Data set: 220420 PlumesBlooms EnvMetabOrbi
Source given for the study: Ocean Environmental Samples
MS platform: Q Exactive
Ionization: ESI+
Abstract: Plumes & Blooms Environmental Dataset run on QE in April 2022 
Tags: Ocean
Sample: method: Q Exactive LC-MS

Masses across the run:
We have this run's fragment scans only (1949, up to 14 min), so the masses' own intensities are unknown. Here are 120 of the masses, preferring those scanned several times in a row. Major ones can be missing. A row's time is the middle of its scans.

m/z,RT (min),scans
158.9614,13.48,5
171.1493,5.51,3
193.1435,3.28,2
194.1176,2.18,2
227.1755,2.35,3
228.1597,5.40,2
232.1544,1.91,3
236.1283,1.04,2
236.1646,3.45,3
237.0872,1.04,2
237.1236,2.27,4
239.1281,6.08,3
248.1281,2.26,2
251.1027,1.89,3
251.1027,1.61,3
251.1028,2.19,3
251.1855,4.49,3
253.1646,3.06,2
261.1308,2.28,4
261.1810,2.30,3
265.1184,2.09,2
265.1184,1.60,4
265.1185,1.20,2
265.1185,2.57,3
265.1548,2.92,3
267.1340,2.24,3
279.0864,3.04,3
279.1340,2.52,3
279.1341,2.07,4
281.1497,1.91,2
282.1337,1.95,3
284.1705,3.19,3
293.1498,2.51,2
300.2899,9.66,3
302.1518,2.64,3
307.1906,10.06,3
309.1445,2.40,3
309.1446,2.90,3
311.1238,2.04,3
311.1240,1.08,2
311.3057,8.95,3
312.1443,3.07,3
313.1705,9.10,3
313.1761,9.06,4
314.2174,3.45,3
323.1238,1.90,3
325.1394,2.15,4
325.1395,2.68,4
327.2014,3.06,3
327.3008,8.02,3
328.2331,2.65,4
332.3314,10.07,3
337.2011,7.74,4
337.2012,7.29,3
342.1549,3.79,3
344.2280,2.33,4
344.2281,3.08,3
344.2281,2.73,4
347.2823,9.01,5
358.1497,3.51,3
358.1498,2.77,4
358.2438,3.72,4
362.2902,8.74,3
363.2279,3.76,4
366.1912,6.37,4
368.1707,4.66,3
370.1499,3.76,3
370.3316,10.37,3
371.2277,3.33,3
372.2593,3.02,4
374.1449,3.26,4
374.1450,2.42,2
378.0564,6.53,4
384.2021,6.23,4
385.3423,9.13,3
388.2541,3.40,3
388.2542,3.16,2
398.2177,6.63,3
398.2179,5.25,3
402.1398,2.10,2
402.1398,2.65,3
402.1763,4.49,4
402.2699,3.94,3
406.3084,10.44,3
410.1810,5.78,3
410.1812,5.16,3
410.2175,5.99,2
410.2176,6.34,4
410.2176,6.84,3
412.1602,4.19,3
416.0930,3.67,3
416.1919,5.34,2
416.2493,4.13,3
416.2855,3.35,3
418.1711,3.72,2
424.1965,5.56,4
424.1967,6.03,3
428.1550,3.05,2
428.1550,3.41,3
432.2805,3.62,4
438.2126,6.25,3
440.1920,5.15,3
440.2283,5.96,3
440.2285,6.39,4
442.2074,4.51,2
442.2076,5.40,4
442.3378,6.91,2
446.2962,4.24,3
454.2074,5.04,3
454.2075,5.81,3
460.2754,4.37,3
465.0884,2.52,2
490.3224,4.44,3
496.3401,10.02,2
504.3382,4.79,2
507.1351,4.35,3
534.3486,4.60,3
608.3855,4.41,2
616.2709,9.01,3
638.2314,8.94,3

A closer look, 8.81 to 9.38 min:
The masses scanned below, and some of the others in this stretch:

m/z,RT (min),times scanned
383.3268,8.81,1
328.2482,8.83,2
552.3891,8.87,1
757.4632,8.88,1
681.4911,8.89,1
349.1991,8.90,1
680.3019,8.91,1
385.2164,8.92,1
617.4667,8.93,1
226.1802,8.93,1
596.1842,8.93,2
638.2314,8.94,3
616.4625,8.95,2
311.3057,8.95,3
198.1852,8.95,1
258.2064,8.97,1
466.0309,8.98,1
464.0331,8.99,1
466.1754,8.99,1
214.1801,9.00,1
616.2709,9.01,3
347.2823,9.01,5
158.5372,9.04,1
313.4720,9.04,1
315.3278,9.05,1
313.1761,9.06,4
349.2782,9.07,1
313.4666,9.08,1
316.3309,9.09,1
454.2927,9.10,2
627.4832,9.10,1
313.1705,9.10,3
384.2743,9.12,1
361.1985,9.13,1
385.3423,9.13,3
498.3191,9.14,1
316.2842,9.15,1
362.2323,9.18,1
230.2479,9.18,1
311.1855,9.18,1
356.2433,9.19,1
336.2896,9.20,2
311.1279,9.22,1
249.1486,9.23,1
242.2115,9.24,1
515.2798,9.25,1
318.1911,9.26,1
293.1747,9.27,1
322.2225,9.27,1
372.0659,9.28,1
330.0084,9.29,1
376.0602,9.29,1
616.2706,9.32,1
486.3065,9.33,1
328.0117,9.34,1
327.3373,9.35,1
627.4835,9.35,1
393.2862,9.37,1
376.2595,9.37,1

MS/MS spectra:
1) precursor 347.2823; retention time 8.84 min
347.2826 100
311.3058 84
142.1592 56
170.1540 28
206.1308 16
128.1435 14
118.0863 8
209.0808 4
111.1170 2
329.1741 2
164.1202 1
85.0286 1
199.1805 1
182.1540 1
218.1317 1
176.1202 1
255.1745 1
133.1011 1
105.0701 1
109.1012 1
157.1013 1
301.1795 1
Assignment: Mass differences fit HCl to 311.3058. Small ions: 170.1540 C10H20NO+, 142.1592 C9H20N+, 128.1435 C8H18N+, 118.0863 C5H12NO2+.

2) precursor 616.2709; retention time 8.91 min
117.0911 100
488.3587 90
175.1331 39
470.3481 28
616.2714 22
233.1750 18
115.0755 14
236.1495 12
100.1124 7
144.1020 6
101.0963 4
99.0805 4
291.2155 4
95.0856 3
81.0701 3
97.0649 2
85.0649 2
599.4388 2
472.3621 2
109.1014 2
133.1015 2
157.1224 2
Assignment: Small ions: 144.1020 C7H14NO2+, 117.0911 C6H13O2+, 115.0755 C6H11O2+, 100.1124 C6H14N+.

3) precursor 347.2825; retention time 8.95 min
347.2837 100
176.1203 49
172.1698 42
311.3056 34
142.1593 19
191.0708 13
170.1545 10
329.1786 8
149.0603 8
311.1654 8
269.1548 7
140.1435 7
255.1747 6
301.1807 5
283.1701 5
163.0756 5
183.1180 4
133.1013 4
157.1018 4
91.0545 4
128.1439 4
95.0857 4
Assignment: Mass differences fit HCl to 311.3056. Small ions: 172.1698 C10H22NO+, 170.1545 C10H20NO+, 142.1593 C9H20N+, 140.1435 C9H18N+, 133.1013 C10H13+, 128.1439 C8H18N+, 95.0857 C7H11+, 91.0545 C7H7+.

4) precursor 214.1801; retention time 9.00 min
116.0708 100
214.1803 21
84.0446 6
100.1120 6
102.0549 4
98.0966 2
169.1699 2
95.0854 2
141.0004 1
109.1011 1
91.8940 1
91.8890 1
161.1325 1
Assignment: Composition C12H24NO2+; not identified further. (p = 0.95).
Peaks: m/z 84.0446 C4H6NO+; m/z 100.1120 C6H14N+; m/z 102.0549 C4H8NO2+; m/z 116.0708 C5H10NO2+ loss of C7H14; m/z 214.1803 C12H24NO2+ precursor

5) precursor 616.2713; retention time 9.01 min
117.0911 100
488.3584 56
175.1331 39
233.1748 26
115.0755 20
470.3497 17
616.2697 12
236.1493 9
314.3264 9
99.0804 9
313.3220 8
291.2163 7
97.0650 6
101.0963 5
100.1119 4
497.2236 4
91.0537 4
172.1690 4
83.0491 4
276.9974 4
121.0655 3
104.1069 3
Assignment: Small ions: 117.0911 C6H13O2+, 115.0755 C6H11O2+, 99.0804 C6H11O+, 97.0650 C6H9O+.

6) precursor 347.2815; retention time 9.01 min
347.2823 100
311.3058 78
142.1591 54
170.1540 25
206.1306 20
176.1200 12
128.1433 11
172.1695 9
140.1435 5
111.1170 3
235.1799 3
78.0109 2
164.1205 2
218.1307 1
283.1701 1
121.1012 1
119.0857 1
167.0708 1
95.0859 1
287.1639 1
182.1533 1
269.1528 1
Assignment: Mass differences fit HCl to 311.3058. Small ions: 172.1695 C10H22NO+, 170.1540 C10H20NO+, 142.1591 C9H20N+, 140.1435 C9H18N+, 128.1433 C8H18N+.

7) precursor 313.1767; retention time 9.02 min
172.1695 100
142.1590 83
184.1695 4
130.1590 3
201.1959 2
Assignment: Tentative composition C18H26NaO3+. Another ion of the same compound would help confirm this. Some main peaks are unassigned, so the spectrum may be mixed.

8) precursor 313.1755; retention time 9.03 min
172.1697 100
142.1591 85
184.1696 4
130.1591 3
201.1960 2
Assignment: Candidate ion formulas, none certain: C15H25N2O5+ 0.74. If right, neutral C15H24N2O5, [M+H]+. Assuming C15H25N2O5+: fragment formulas: 172.1697 C10H22NO+, 142.1591 C9H20N+.

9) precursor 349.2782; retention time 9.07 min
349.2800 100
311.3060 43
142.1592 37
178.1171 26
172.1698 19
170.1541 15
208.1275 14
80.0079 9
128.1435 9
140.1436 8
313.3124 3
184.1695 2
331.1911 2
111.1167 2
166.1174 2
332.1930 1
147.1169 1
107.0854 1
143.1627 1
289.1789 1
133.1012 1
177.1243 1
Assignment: Small ions: 142.1592 C9H20N+, 140.1436 C9H18N+, 128.1435 C8H18N+.

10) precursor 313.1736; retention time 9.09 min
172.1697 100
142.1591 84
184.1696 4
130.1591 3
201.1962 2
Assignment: Small ions: 172.1697 C10H22NO+, 142.1591 C9H20N+.

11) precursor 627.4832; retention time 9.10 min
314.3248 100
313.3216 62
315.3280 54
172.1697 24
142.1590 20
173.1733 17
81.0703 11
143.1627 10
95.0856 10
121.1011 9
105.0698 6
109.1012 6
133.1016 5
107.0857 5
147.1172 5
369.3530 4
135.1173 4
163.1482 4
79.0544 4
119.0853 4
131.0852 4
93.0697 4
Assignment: Tentative composition C36H67O8+. A better scan would help confirm this. Some main peaks are unassigned, so the spectrum may be mixed.

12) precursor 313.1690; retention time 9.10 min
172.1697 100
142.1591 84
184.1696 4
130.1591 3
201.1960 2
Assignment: Candidate ion formulas, none certain: C14H25N4O2S+ 0.49. Small ions: 172.1697 C10H22NO+, 142.1591 C9H20N+.

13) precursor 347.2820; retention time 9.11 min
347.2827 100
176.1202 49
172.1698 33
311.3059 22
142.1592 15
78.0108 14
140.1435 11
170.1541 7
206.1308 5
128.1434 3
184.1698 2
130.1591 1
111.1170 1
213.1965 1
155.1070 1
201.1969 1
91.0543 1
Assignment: Mass differences fit HCl to 311.3059. Small ions: 172.1698 C10H22NO+, 170.1541 C10H20NO+, 142.1592 C9H20N+, 140.1435 C9H18N+, 128.1434 C8H18N+.

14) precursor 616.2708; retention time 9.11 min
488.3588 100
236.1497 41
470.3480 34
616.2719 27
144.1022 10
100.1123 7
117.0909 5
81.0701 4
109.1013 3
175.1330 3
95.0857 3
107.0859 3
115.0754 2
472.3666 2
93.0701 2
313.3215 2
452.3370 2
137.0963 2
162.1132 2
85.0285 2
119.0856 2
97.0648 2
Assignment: Small ions: 144.1022 C7H14NO2+, 117.0909 C6H13O2+, 100.1123 C6H14N+.

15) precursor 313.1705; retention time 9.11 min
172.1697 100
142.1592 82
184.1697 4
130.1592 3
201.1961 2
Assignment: Candidate ion formulas, none certain: C19H22FN2O+ 0.18. Small ions: 172.1697 C10H22NO+, 142.1592 C9H20N+.

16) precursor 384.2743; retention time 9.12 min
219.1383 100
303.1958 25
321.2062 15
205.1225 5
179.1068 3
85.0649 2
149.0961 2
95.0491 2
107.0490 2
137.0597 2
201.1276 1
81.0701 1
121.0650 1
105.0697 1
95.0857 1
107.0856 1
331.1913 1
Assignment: C21H38NO5+; most likely C21H34O5 as [M+NH4]+. No structure assigned. Some main peaks are unassigned, so the spectrum may be mixed.

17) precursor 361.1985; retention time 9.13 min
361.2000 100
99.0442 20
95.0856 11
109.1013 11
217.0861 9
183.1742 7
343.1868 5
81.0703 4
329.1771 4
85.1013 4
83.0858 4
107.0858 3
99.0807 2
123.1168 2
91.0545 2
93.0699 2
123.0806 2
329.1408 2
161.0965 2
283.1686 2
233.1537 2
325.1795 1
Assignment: Tentative composition C19H30NaO5+. (p = 0.66).
Chance of each structure for C19H30O5 [M+Na]+: idebenone, COC1=C(OC)C(=O)C(CCCCCCCCCCO)=C(C)C1=O, p=0.18; none of these, p=0.82
Peaks: m/z 81.0703 C6H9+; m/z 83.0858 C6H11+; m/z 85.1013 C6H13+; m/z 91.0545 C7H7+; m/z 93.0699 C7H9+; m/z 95.0856 C7H11+; m/z 99.0442 C5H7O2+; m/z 99.0807 C6H11O+; m/z 107.0858 C8H11+; m/z 109.1013 C8H13+; m/z 123.0806 C8H11O+; m/z 123.1168 C9H15+; m/z 161.0965 C11H13O+; m/z 183.1742 C12H23O+; m/z 233.1537 C15H21O2+; m/z 283.1686 C19H23O2+; m/z 361.2000 C19H30NaO5+ precursor

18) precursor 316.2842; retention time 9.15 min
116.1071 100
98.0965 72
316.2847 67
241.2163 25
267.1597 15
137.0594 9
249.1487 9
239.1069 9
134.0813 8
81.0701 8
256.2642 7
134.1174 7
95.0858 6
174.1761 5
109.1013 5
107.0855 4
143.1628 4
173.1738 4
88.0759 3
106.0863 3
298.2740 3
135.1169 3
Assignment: C18H38NO3+; most likely C18H37NO3 as [M+H]+. No structure assigned. (p = 0.94).
Chance of each structure for C18H37NO3 [M+H]+: N,N-bis(2-hydroxypropyl)dodecanamide, CCCCCCCCCCCC(=O)N(CC(C)O)CC(C)O, p=0.24; none of these, p=0.76
Peaks: m/z 81.0701 C6H9+; m/z 95.0858 C7H11+; m/z 98.0965 C6H12N+; m/z 107.0855 C8H11+; m/z 109.1013 C8H13+; m/z 116.1071 C6H14NO+; m/z 134.0813 C5H12NO3+; m/z 134.1174 C6H16NO2+; m/z 241.2163 C15H29O2+ loss of C3H9NO; m/z 256.2642 C16H34NO+ loss of C2H4O2; m/z 316.2847 C18H38NO3+ precursor

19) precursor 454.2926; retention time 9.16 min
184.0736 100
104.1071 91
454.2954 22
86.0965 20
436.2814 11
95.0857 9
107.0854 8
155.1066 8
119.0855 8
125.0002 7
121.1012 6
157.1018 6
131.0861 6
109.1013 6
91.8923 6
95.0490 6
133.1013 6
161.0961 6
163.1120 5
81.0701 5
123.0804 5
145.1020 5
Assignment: LPC 13:0, C21H44NO7P, [M+H]+; lysophosphatidylcholine by its class-specific fragments. The spectrum gives chain length, not branching or attachment site.
Peaks: m/z 81.0701 C6H9+; m/z 86.0965 C5H12N+; m/z 95.0490 C6H7O+; m/z 95.0857 C7H11+; m/z 104.1071 C5H14NO+; m/z 107.0854 C8H11+; m/z 109.1013 C8H13+; m/z 119.0855 C9H11+; m/z 121.1012 C9H13+; m/z 123.0804 C8H11O+; m/z 125.0002 C2H6O4P+; m/z 131.0861 C10H11+; m/z 133.1013 C10H13+; m/z 145.1020 C11H13+; m/z 155.1066 C9H15O2+; m/z 157.1018 C12H13+; m/z 161.0961 C11H13O+; m/z 163.1120 C11H15O+; m/z 184.0736 C5H15NO4P+; m/z 436.2814 C21H43NO6P+ loss of H2O; m/z 454.2954 C21H45NO7P+ precursor

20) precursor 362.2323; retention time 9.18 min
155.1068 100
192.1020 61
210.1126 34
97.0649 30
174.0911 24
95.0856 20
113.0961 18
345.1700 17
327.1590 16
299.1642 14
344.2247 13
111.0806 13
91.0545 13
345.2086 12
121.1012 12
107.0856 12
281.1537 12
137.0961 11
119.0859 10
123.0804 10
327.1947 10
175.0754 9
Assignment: Composition C21H32NO4+; not identified further. (p = 1.00).
Peaks: m/z 91.0545 C7H7+; m/z 95.0856 C7H11+; m/z 97.0649 C6H9O+; m/z 107.0856 C8H11+; m/z 111.0806 C7H11O+; m/z 113.0961 C7H13O+; m/z 119.0859 C9H11+; m/z 121.1012 C9H13+; m/z 123.0804 C8H11O+; m/z 137.0961 C9H13O+; m/z 155.1068 C9H15O2+; m/z 174.0911 C11H12NO+; m/z 175.0754 C11H11O2+; m/z 192.1020 C11H14NO2+; m/z 210.1126 C11H16NO3+; m/z 281.1537 C19H21O2+; m/z 299.1642 C19H23O3+

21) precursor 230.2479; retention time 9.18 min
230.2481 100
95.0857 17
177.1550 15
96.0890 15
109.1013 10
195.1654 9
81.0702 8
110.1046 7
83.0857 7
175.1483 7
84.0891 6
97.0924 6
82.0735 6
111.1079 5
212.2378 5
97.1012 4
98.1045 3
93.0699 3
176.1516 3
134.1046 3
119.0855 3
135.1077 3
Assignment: Composition C14H32NO+; not identified further.

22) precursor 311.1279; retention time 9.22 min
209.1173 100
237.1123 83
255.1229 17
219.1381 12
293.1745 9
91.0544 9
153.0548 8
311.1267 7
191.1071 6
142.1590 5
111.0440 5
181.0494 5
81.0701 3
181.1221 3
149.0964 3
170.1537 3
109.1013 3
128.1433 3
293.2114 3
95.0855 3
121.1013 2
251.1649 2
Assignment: Tentative composition C19H19O4+.

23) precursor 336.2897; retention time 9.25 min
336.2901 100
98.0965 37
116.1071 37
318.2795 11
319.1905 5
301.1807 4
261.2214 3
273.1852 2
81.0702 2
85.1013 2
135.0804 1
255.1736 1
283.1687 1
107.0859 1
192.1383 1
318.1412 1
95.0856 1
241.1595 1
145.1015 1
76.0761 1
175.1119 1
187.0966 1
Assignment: C21H38NO2+; most likely C21H37NO2 as [M+H]+. No structure assigned. (p = 0.97).
Peaks: m/z 81.0702 C6H9+; m/z 85.1013 C6H13+; m/z 98.0965 C6H12N+; m/z 116.1071 C6H14NO+; m/z 261.2214 C18H29O+ loss of C3H9NO; m/z 318.2795 C21H36NO+ loss of H2O; m/z 336.2901 C21H38NO2+ precursor

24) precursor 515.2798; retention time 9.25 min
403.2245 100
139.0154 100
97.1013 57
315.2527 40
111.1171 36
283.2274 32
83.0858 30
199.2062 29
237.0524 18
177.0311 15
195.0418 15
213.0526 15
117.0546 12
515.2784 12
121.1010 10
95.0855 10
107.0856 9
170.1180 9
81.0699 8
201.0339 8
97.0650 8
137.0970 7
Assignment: Small ions: 170.1180 C9H16NO2+, 121.1010 C9H13+, 117.0546 C5H9O3+, 111.1171 C8H15+, 107.0856 C8H11+, 97.1013 C7H13+, 97.0650 C6H9O+, 95.0855 C7H11+, 83.0858 C6H11+, 81.0699 C6H9+.

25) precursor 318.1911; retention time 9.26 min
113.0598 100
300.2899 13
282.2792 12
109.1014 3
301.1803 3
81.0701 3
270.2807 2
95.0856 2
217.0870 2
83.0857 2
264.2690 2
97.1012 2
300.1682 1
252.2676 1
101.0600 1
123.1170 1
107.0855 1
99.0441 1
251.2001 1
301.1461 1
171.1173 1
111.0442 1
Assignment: Composition C15H28NO6+; not identified further. (p = 0.90).
Peaks: m/z 113.0598 C6H9O2+

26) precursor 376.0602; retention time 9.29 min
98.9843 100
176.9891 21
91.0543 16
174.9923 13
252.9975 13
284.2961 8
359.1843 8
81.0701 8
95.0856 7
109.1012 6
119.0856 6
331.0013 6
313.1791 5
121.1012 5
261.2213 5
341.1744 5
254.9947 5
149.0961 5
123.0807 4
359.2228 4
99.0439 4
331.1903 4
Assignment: Small ions: 121.1012 C9H13+, 119.0856 C9H11+, 109.1012 C8H13+, 95.0856 C7H11+, 91.0543 C7H7+, 81.0701 C6H9+. Commonly read as 91.0543 (benzyl or tropylium), though other structures fit.

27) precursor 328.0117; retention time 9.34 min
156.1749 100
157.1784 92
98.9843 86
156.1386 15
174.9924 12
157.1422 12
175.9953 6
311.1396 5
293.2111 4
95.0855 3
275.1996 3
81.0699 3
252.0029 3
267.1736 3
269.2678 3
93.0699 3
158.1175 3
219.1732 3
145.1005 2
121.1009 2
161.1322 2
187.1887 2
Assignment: Unassigned.

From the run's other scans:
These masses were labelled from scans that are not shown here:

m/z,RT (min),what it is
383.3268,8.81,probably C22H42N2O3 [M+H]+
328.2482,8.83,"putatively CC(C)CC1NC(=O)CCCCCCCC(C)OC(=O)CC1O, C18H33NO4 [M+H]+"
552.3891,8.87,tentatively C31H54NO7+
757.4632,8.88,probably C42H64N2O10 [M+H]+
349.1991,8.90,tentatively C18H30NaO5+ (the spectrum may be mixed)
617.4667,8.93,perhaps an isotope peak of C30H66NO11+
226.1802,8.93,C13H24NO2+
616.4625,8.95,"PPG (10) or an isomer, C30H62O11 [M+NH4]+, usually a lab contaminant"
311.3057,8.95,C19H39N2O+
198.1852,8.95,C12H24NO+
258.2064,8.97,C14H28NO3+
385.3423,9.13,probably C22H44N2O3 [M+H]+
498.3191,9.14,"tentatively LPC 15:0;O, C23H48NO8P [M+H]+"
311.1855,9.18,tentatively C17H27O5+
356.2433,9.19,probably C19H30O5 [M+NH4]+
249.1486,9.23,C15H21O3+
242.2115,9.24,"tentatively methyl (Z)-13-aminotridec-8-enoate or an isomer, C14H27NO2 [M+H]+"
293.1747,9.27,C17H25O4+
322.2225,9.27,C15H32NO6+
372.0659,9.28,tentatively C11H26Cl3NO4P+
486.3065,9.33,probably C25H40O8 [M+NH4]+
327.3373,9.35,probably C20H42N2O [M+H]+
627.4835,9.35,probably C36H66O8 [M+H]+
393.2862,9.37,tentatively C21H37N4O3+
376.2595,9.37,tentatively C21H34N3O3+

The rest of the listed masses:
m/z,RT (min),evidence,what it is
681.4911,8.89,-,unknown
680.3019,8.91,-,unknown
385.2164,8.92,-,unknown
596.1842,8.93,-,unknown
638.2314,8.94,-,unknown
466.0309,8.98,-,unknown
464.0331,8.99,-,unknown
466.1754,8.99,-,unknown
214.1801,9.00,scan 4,C12H24NO2+
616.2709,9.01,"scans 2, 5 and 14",unknown
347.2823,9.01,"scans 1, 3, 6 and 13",unknown
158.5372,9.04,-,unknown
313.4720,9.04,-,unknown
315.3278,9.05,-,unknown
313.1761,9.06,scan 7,tentatively C18H26NaO3+ (the spectrum may be mixed)
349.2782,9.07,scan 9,unknown
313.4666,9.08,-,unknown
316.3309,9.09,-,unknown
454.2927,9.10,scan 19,"LPC 13:0, C21H44NO7P [M+H]+"
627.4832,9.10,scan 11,tentatively C36H67O8+ (the spectrum may be mixed)
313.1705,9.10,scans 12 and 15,unknown
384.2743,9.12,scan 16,probably C21H34O5 [M+NH4]+ (the spectrum may be mixed)
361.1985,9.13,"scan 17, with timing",probably [M+Na]+ of the molecule that gives 356.2433 (C19H30O5)
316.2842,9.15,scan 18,probably C18H37NO3 [M+H]+
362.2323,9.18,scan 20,C21H32NO4+
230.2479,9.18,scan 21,probably C14H32NO+
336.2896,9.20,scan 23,probably C21H37NO2 [M+H]+
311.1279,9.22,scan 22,tentatively C19H19O4+
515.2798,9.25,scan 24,unknown
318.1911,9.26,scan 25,C15H28NO6+
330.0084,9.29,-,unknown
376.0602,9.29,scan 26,unknown
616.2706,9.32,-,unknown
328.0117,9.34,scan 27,unknown

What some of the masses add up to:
- At 9.19 min, 2 masses probably come from one molecule, C19H30O5: 356.2433 [M+NH4]+ and 361.1985 [M+Na]+.